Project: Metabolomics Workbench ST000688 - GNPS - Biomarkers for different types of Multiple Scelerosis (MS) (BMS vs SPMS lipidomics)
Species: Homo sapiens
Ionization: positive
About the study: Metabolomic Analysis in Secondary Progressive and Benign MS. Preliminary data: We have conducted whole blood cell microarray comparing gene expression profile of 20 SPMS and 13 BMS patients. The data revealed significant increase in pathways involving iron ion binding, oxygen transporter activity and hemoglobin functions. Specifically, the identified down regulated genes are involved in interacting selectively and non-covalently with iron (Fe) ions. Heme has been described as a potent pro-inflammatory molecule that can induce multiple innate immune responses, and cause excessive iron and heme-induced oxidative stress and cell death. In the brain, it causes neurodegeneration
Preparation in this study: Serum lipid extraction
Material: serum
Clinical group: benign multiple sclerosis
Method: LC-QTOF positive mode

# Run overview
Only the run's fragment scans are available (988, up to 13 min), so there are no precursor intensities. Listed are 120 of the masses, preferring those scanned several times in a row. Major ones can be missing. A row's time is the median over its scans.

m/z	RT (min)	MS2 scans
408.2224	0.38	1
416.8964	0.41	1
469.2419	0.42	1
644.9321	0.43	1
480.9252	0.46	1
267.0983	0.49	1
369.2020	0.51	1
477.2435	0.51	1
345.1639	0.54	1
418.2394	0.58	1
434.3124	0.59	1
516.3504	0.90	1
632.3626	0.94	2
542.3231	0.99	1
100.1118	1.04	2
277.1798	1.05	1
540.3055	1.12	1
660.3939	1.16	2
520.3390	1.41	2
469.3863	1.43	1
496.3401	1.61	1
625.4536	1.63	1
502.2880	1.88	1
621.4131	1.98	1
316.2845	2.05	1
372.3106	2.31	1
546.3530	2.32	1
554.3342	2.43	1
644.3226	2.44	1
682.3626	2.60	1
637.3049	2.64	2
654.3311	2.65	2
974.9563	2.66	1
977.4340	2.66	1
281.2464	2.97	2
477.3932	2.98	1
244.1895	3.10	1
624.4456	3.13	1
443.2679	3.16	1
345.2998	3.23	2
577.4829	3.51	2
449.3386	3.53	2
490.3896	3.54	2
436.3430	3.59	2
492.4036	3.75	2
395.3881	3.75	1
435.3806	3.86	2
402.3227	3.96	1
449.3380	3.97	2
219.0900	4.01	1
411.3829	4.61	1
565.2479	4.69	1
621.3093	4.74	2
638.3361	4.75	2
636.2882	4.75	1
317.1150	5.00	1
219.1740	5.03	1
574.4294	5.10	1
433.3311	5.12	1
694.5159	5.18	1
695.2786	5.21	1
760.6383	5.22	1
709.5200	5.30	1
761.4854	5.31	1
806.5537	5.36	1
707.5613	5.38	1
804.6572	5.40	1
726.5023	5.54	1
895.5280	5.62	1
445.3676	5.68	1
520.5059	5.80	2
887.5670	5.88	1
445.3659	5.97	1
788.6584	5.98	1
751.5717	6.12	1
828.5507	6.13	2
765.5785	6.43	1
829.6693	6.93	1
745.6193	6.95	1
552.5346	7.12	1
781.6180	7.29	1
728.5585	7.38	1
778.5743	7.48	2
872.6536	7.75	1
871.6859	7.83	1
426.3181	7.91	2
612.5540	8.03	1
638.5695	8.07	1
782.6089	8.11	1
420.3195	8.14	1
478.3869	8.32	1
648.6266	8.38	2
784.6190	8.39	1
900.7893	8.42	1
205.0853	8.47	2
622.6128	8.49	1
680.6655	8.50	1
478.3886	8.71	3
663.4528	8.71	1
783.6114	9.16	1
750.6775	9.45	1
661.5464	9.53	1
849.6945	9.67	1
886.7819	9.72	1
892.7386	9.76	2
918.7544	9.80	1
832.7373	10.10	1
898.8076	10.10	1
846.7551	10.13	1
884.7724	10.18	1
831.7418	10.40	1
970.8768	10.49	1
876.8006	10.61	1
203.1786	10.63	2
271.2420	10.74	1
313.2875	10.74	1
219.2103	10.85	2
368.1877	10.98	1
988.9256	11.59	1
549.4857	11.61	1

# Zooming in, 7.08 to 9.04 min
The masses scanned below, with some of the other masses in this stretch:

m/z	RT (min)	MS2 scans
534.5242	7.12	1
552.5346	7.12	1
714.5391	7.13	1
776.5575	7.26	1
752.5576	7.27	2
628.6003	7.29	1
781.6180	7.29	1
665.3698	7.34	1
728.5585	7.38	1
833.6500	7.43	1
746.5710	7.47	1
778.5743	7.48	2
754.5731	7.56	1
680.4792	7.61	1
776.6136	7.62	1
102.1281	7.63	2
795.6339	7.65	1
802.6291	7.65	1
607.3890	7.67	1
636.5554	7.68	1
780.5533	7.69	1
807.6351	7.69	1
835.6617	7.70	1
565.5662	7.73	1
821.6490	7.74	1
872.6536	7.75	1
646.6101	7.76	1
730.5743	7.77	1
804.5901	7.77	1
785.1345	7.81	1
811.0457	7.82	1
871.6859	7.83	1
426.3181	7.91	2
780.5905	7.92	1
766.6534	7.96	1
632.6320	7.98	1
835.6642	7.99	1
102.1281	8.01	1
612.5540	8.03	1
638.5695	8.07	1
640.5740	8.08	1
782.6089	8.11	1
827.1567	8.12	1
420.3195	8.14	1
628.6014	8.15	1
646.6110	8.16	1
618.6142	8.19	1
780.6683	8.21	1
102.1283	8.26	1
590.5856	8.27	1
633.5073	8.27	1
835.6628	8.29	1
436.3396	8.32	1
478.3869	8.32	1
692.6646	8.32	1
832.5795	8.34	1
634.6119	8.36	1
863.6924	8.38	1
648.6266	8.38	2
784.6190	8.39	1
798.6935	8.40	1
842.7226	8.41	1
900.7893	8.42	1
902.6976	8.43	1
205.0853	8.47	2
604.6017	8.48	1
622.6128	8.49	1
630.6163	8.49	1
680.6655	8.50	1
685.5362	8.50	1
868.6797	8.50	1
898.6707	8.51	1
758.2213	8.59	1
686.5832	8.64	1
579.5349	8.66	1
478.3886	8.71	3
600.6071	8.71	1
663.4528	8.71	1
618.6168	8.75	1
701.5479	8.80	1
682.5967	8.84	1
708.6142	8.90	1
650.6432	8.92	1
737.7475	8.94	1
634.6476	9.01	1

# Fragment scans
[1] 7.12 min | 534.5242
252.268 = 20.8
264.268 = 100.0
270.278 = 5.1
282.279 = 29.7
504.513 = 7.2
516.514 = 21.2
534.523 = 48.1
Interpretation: Composition C35H68NO2+; not identified further. (p = 1.00).
Peak assignments:
  534.523 precursor
  516.514 C35H66NO+ loss of H2O
  504.513 C34H66NO+ loss of CH2O
  282.279 C18H36NO+
  270.278 C17H36NO+
  264.268 C18H34N+
  252.268 C17H34N+

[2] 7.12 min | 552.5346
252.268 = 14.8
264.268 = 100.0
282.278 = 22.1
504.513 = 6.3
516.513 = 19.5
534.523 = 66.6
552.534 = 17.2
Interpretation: Cer 18:1;O2/17:0, C35H69NO3, [M+H]+; ceramide by its class-specific fragments.
Peak assignments:
  552.534 precursor
  534.523 C35H68NO2+ loss of H2O
  516.513 C35H66NO+ loss of 2 H2O
  504.513 C34H66NO+ loss of CH4O2
  282.278 C18H36NO+
  264.268 C18H34N+
  252.268 C17H34N+

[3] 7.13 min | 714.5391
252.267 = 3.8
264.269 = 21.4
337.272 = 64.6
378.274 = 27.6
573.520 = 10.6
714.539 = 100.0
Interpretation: Tentative composition C40H77NO7P+.
Peak assignments:
  714.539 precursor
  573.520 C38H69O3+
  378.274 C19H41NO4P+
  337.272 C21H37O3+
  264.269 C18H34N+
  252.267 C17H34N+

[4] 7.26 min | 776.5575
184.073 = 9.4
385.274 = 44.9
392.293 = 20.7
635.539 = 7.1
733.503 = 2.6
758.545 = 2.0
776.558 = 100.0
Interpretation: Composition C45H79NO7P+; not identified further. (p = 1.00). Class: Glycerophospholipids.
Peak assignments:
  776.558 precursor
  758.545 C45H77NO6P+ loss of H2O
  635.539 C43H71O3+
  385.274 C25H37O3+
  184.073 C5H15NO4P+

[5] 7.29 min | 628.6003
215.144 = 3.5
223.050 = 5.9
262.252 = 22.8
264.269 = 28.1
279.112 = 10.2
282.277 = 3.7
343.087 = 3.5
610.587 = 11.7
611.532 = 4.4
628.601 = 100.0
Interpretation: Level 3: Cer 42:3;O2 | C42H79NO3 | [M+H-H2O]+.
Peak assignments:
  628.601 precursor
  282.277 C18H36NO+
  264.269 C18H34N+
  262.252 C18H32N+
  215.144 C15H19O+

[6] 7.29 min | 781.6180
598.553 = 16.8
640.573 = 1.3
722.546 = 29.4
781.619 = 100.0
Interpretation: C43H87N2NaO6P+; most likely C43H87N2O6P as [M+Na]+. No structure assigned. (p = 0.90).
Peak assignments:
  781.619 precursor
  722.546 C40H78NNaO6P+ loss of C3H9N
  640.573 C37H80NNaO3P+

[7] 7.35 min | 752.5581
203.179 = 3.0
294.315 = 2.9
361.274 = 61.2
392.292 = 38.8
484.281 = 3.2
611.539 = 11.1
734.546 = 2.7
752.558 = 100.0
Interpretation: Lipid PE O-38:5 (C43H78NO7P, [M+H]+); chains and positions are not fixed. (p = 0.99).
Peak assignments:
  752.558 precursor
  734.546 C43H77NO6P+ loss of H2O
  611.539 C41H71O3+
  484.281 C25H43NO6P+
  361.274 C23H37O3+
  294.315 C20H40N+
  203.179 C15H23+

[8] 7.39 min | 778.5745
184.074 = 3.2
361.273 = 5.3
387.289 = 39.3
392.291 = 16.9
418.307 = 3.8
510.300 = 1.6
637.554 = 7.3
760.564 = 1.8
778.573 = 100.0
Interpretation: Composition C45H81NO7P+; not identified further. (p = 1.00).
Peak assignments:
  778.573 precursor
  760.564 C45H79NO6P+ loss of H2O
  637.554 C43H73O3+
  510.300 C27H45NO6P+
  392.291 C20H43NO4P+
  387.289 C25H39O3+
  361.273 C23H37O3+

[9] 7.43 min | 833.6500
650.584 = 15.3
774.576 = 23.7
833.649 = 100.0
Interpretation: Lipid SM 42:3;O2 (C47H91N2O6P, [M+Na]+); chains and positions are not fixed. (p = 1.00).
Peak assignments:
  833.649 precursor
  774.576 C44H82NNaO6P+ loss of C3H9N

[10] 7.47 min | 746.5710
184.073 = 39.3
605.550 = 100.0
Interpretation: Composition C41H81NO8P+; not identified further. (p = 1.00).
Peak assignments:
  605.550 C39H73O4+
  184.073 C5H15NO4P+

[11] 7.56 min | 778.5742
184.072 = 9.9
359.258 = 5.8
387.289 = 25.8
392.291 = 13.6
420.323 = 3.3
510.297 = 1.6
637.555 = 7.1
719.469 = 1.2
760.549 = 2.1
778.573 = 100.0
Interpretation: Composition C45H81NO7P+; not identified further. (p = 1.00). Class: Glycerophospholipids.
Peak assignments:
  778.573 precursor
  637.555 C43H73O3+
  510.297 C27H45NO6P+
  392.291 C20H43NO4P+
  387.289 C25H39O3+
  359.258 C23H35O3+
  184.072 C5H15NO4P+

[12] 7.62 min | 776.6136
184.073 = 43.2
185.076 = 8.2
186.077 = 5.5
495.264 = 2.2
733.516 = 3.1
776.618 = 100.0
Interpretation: [M+H]+ of PC 35:0, C43H86NO8P (rule-based lipid annotation).
Peak assignments:
  776.618 precursor
  184.073 C5H15NO4P+

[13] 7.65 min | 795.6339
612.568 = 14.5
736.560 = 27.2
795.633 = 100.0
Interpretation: C44H89N2NaO6P+; most likely C44H89N2O6P as [M+Na]+. No structure assigned. (p = 0.95).
Peak assignments:
  795.633 precursor
  736.560 C41H80NNaO6P+ loss of C3H9N

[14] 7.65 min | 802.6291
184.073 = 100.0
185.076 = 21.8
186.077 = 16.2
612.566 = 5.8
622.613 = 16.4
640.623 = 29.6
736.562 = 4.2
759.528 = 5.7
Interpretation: [M+H]+ of PC 37:1, C45H88NO8P (rule-based lipid annotation).
Peak assignments:
  736.562 C43H79NO6P+
  640.623 C40H82NO4+
  622.613 C40H80NO3+
  184.073 C5H15NO4P+

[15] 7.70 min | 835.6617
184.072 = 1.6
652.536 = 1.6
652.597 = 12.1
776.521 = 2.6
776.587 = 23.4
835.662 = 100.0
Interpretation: Lipid SM 42:2;O2 (C47H93N2O6P, [M+Na]+); chains and positions are not fixed. (p = 0.95).
Peak assignments:
  835.662 precursor
  776.587 C44H84NNaO6P+ loss of C3H9N
  652.536 C37H76NNaO4P+

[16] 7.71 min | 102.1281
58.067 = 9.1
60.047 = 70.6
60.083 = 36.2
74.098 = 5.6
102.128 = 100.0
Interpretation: Tentative composition C6H16N+.

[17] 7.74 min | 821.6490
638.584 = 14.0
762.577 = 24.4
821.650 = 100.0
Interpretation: C46H91N2NaO6P+; most likely C46H91N2O6P as [M+Na]+. No structure assigned. (p = 0.99).
Peak assignments:
  821.650 precursor
  762.577 C43H82NNaO6P+ loss of C3H9N

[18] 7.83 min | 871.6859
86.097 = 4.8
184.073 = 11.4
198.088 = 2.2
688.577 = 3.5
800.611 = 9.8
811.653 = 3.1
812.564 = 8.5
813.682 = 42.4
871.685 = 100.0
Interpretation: C49H96N2O8P+; most likely C49H92NO8P as [M+NH4]+. No structure assigned. (p = 0.87).
Peak assignments:
  871.685 precursor
  813.682 C47H94N2O6P+ loss of C2H2O2
  811.653 C48H92O7P+ loss of CH4N2O
  800.611 C45H87NO8P+ loss of C4H9N
  198.088 C6H17NO4P+
  184.073 C5H15NO4P+
  86.097 C5H12N+

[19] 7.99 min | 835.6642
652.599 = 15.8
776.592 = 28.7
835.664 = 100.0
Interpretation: Likely the lipid SM 42:2;O2 (C47H93N2O6P, [M+Na]+). (p = 0.82).
Peak assignments:
  835.664 precursor
  776.592 C44H84NNaO6P+ loss of C3H9N

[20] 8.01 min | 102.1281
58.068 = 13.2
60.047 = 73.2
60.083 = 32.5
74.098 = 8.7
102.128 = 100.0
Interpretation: Tentative composition C6H16N+. Much of the strong signal is not assigned to this ion.

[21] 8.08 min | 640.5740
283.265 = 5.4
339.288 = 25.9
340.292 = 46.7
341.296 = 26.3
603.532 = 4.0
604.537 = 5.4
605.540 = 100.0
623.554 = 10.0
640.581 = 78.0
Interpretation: Composition C39H76NO5+; not identified further. The selected precursor is its M+2 isotope peak. (p = 0.93)

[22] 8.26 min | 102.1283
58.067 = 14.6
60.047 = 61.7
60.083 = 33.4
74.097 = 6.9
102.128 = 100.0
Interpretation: Tentative composition C6H16N+.

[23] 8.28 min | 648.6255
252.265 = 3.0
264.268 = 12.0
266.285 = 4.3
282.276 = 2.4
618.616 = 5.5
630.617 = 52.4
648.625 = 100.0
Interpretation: C42H82NO3+; most likely C42H81NO3 as [M+H]+. No structure assigned. (p = 0.96).
Peak assignments:
  648.625 precursor
  630.617 C42H80NO2+ loss of H2O
  618.616 C41H80NO2+ loss of CH2O
  266.285 C18H36N+
  264.268 C18H34N+

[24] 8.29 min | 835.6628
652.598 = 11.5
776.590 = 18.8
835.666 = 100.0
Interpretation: Likely the lipid SM 42:2;O2 (C47H93N2O6P, [M+Na]+). (p = 0.82).
Peak assignments:
  835.666 precursor
  776.590 C44H84NNaO6P+ loss of C3H9N

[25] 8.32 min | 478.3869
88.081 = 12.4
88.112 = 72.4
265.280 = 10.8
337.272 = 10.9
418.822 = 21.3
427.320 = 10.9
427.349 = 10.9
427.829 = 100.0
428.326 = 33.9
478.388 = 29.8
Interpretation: Tentative composition C29H52NO4+. This scan alone may not settle the call.

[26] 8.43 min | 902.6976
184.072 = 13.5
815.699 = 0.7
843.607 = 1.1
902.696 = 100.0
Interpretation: A weak lead: PC O-46:7, C54H96NO7P, [M+H]+. (p = 0.68).
Peak assignments:
  902.696 precursor
  184.072 C5H15NO4P+

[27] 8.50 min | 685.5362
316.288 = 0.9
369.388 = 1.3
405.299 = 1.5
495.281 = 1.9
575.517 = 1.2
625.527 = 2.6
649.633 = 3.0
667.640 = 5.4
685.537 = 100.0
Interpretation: Composition C41H74NaO6+; not identified further. Another ion of the same compound would help confirm this.

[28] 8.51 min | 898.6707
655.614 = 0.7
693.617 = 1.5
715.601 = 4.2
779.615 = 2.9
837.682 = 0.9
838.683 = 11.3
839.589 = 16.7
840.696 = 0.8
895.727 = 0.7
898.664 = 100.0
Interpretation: C52H94NNaO7P+; most likely C52H94NO7P as [M+Na]+. No structure assigned. (p = 0.82). Class: Glycerophospholipids.
Peak assignments:
  898.664 precursor
  839.589 C49H85NaO7P+ loss of C3H9N

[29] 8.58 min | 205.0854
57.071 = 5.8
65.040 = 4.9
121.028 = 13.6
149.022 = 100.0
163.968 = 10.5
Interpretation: Likely Monobutyl phthalate, CCCCOC(=O)c1ccccc1C(=O)O or a close isomer (C12H14O4, [M+H-H2O]+). (p = 0.82). Class: Benzene and substituted derivatives.
Peak assignments:
  149.022 C8H5O3+ loss of C4H8
  121.028 C7H5O2+ loss of C5H8O
Ranked candidates for C12H14O4 [M+H-H2O]+:
  Monobutyl phthalate, CCCCOC(=O)c1ccccc1C(=O)O (0.40)
  not listed (0.60)

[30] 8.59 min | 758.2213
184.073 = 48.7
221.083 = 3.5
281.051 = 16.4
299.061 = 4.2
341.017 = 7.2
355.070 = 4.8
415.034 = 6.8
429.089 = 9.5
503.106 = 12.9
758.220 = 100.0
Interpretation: Likely siloxane background ion. (p = 0.95)

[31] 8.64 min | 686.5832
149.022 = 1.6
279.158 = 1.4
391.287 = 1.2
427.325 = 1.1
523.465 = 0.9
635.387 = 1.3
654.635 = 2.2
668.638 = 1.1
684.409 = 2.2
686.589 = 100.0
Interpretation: Likely inorganic or metal-containing ion. This scan alone may not settle the call. (p = 0.78)

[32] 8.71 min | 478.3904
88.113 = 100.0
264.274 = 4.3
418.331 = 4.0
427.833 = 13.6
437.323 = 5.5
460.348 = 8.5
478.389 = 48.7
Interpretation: Tentative composition C29H52NO4+. This scan alone may not settle the call. (p = 0.79).
Peak assignments:
  478.389 precursor
  418.331 C26H44NO3+ loss of C3H8O
  88.113 C5H14N+

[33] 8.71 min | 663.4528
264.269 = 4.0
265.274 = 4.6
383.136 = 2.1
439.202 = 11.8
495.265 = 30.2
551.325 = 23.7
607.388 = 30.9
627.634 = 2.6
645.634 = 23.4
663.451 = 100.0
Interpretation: Likely Tris(2,4-di-tert-butylphenyl)phosphate, CC(C)(C)c1ccc(OP(=O)(Oc2ccc(C(C)(C)C)cc2C(C)(C)C)Oc2ccc(C(C)(C)C)cc2C(C)(C)C)c(C(C)(C)C)c1 or a close isomer (C42H63O4P, [M+H]+). (p = 0.80).
Peak assignments:
  663.451 precursor
  607.388 C38H56O4P+ loss of C4H8
  551.325 C34H48O4P+
  495.265 C30H40O4P+
  439.202 C26H32O4P+
Ranked candidates for C42H63O4P [M+H]+:
  Tris(2,4-di-tert-butylphenyl)phosphate, CC(C)(C)c1ccc(OP(=O)(Oc2ccc(C(C)(C)C)cc2C(C)(C)C)Oc2ccc(C(C)(C)C)cc2C(C)(C)C)c(C(C)(C)C)c1 (0.42)
  tris(3,5-ditert-butylphenyl) phosphate, CC(C)(C)c1cc(OP(=O)(Oc2cc(C(C)(C)C)cc(C(C)(C)C)c2)Oc2cc(C(C)(C)C)cc(C(C)(C)C)c2)cc(C(C)(C)C)c1 (0.06)
  tris(2,5-ditert-butylphenyl) phosphate, CC(C)(C)c1ccc(C(C)(C)C)c(OP(=O)(Oc2cc(C(C)(C)C)ccc2C(C)(C)C)Oc2cc(C(C)(C)C)ccc2C(C)(C)C)c1 (0.04)
  tris(3,4-ditert-butylphenyl) phosphate, CC(C)(C)c1ccc(OP(=O)(Oc2ccc(C(C)(C)C)c(C(C)(C)C)c2)Oc2ccc(C(C)(C)C)c(C(C)(C)C)c2)cc1C(C)(C)C (0.04)
  not listed (0.44)

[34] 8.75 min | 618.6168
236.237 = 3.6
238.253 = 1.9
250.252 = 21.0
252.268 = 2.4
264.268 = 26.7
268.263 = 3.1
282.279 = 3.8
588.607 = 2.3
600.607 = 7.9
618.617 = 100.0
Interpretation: ceramide; Cer 41:1;O2; C41H81NO3; [M+H-H2O]+.
Peak assignments:
  618.617 precursor
  600.607 C41H78NO+ loss of H2O
  588.607 C40H78NO+ loss of CH2O
  282.279 C18H36NO+
  268.263 C17H34NO+
  264.268 C18H34N+
  252.268 C17H34N+
  250.252 C17H32N+
  238.253 C16H32N+
  236.237 C16H30N+

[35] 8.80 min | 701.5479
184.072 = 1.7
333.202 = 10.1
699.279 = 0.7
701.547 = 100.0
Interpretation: C45H74NaO4+; most likely C45H74O4 as [M+Na]+. No structure assigned. (p = 0.89). Class: Steroids and steroid derivatives. Another ion of the same compound would help confirm this.
Peak assignments:
  701.547 precursor
  333.202 C18H30NaO4+

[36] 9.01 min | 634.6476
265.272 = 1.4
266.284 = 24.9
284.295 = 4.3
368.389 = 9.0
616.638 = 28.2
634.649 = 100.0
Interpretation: Composition C42H84NO2+; not identified further. (p = 1.00).
Peak assignments:
  634.649 precursor
  616.638 C42H82NO+ loss of H2O
  368.389 C24H50NO+
  284.295 C18H38NO+
  266.284 C18H36N+

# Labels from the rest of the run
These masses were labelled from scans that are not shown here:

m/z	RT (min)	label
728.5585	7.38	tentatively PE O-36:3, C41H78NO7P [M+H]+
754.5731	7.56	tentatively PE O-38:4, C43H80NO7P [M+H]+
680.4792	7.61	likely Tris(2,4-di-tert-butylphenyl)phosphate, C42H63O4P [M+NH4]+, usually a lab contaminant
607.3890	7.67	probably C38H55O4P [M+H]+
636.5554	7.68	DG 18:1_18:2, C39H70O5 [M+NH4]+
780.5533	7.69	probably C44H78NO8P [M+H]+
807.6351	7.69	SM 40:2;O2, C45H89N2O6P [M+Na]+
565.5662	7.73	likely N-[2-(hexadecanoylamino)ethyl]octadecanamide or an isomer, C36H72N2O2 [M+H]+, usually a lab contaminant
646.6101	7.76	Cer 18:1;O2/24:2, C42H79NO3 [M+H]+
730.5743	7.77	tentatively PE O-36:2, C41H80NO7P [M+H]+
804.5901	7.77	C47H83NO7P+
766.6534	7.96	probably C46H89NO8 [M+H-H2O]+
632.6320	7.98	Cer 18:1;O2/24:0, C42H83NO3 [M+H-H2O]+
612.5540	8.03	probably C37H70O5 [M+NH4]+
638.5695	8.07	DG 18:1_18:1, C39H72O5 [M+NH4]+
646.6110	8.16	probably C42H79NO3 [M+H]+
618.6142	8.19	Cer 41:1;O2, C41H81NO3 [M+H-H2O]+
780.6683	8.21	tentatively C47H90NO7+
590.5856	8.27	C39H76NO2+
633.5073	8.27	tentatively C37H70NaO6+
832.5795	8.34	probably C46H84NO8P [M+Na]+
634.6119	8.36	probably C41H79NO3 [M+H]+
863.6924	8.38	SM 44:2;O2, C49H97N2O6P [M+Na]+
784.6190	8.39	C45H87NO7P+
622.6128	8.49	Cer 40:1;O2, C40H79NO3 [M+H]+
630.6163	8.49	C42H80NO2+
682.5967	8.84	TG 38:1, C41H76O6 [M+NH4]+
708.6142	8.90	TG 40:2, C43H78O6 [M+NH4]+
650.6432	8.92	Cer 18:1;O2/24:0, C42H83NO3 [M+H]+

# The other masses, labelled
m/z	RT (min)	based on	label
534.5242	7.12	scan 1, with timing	probably [M+H-H2O]+ of the molecule that gives 552.5346 (Cer 18:1;O2/17:0)
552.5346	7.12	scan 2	Cer 18:1;O2/17:0, C35H69NO3 [M+H]+
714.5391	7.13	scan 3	tentatively C40H77NO7P+
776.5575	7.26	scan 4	C45H79NO7P+
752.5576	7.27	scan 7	PE O-38:5, C43H78NO7P [M+H]+
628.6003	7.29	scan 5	Cer 42:3;O2, C42H79NO3 [M+H-H2O]+
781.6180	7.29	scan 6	probably C43H87N2O6P [M+Na]+
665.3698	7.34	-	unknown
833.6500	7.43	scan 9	SM 42:3;O2, C47H91N2O6P [M+Na]+
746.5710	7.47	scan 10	C41H81NO8P+
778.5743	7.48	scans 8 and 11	C45H81NO7P+
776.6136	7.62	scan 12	PC 35:0, C43H86NO8P [M+H]+
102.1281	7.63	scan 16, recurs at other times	tentatively C6H16N+ (perhaps background, or a peak's tail)
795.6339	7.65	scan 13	probably C44H89N2O6P [M+Na]+
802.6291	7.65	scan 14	PC 37:1, C45H88NO8P [M+H]+
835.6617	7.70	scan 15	SM 42:2;O2, C47H93N2O6P [M+Na]+
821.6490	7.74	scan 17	probably C46H91N2O6P [M+Na]+
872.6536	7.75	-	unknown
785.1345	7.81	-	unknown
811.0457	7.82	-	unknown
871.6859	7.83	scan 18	probably C49H92NO8P [M+NH4]+
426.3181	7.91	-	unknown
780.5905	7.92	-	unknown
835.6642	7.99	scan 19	likely SM 42:2;O2, C47H93N2O6P [M+Na]+
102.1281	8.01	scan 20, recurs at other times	tentatively C6H16N+ (the spectrum may be mixed) (perhaps background, or a peak's tail)
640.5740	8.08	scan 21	perhaps an isotope peak of C39H76NO5+
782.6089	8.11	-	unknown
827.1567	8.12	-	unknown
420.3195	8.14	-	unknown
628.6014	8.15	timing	probably [M+H-H2O]+ of the molecule that gives 646.6110 (C42H79NO3)
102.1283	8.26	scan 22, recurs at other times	tentatively C6H16N+ (perhaps background, or a peak's tail)
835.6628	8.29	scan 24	likely SM 42:2;O2, C47H93N2O6P [M+Na]+
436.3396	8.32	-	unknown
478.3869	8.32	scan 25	tentatively C29H52NO4+
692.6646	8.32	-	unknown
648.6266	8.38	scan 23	probably C42H81NO3 [M+H]+
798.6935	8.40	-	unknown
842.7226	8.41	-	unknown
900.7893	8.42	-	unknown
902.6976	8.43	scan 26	tentatively PC O-46:7, C54H96NO7P [M+H]+
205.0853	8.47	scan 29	likely Monobutyl phthalate or an isomer, C12H14O4 [M+H-H2O]+, usually a lab contaminant
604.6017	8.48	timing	probably [M+H-H2O]+ of the molecule that gives 622.6128 (Cer 40:1;O2)
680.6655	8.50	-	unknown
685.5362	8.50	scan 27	probably C41H74NaO6+
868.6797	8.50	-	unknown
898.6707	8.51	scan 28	probably C52H94NO7P [M+Na]+
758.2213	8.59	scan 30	probably a siloxane background ion
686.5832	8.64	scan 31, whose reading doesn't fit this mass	unknown
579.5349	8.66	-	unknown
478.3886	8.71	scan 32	tentatively C29H52NO4+
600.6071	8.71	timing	probably [M+H-2H2O]+ of the molecule that gives 618.6168 (Cer 41:1;O2)
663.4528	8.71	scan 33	likely Tris(2,4-di-tert-butylphenyl)phosphate or an isomer, C42H63O4P [M+H]+, usually a lab contaminant
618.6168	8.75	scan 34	Cer 41:1;O2, C41H81NO3 [M+H-H2O]+
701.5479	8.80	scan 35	probably C45H74O4 [M+Na]+
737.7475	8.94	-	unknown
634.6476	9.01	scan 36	C42H84NO2+

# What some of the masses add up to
- At 7.12 min, 2 masses probably come from one molecule, Cer 18:1;O2/17:0 (C35H69NO3): 552.5346 [M+H]+ and 534.5242 [M+H-H2O]+.
- At 8.16 min, 2 masses probably come from one molecule, C42H79NO3: 646.6110 [M+H]+ and 628.6014 [M+H-H2O]+.
- At 8.49 min, 2 masses probably come from one molecule, Cer 40:1;O2 (C40H79NO3): 622.6128 [M+H]+ and 604.6017 [M+H-H2O]+.
- At 8.75 min, 2 masses probably come from one molecule, Cer 41:1;O2 (C41H81NO3): 618.6168 [M+H-H2O]+ and 600.6071 [M+H-2H2O]+.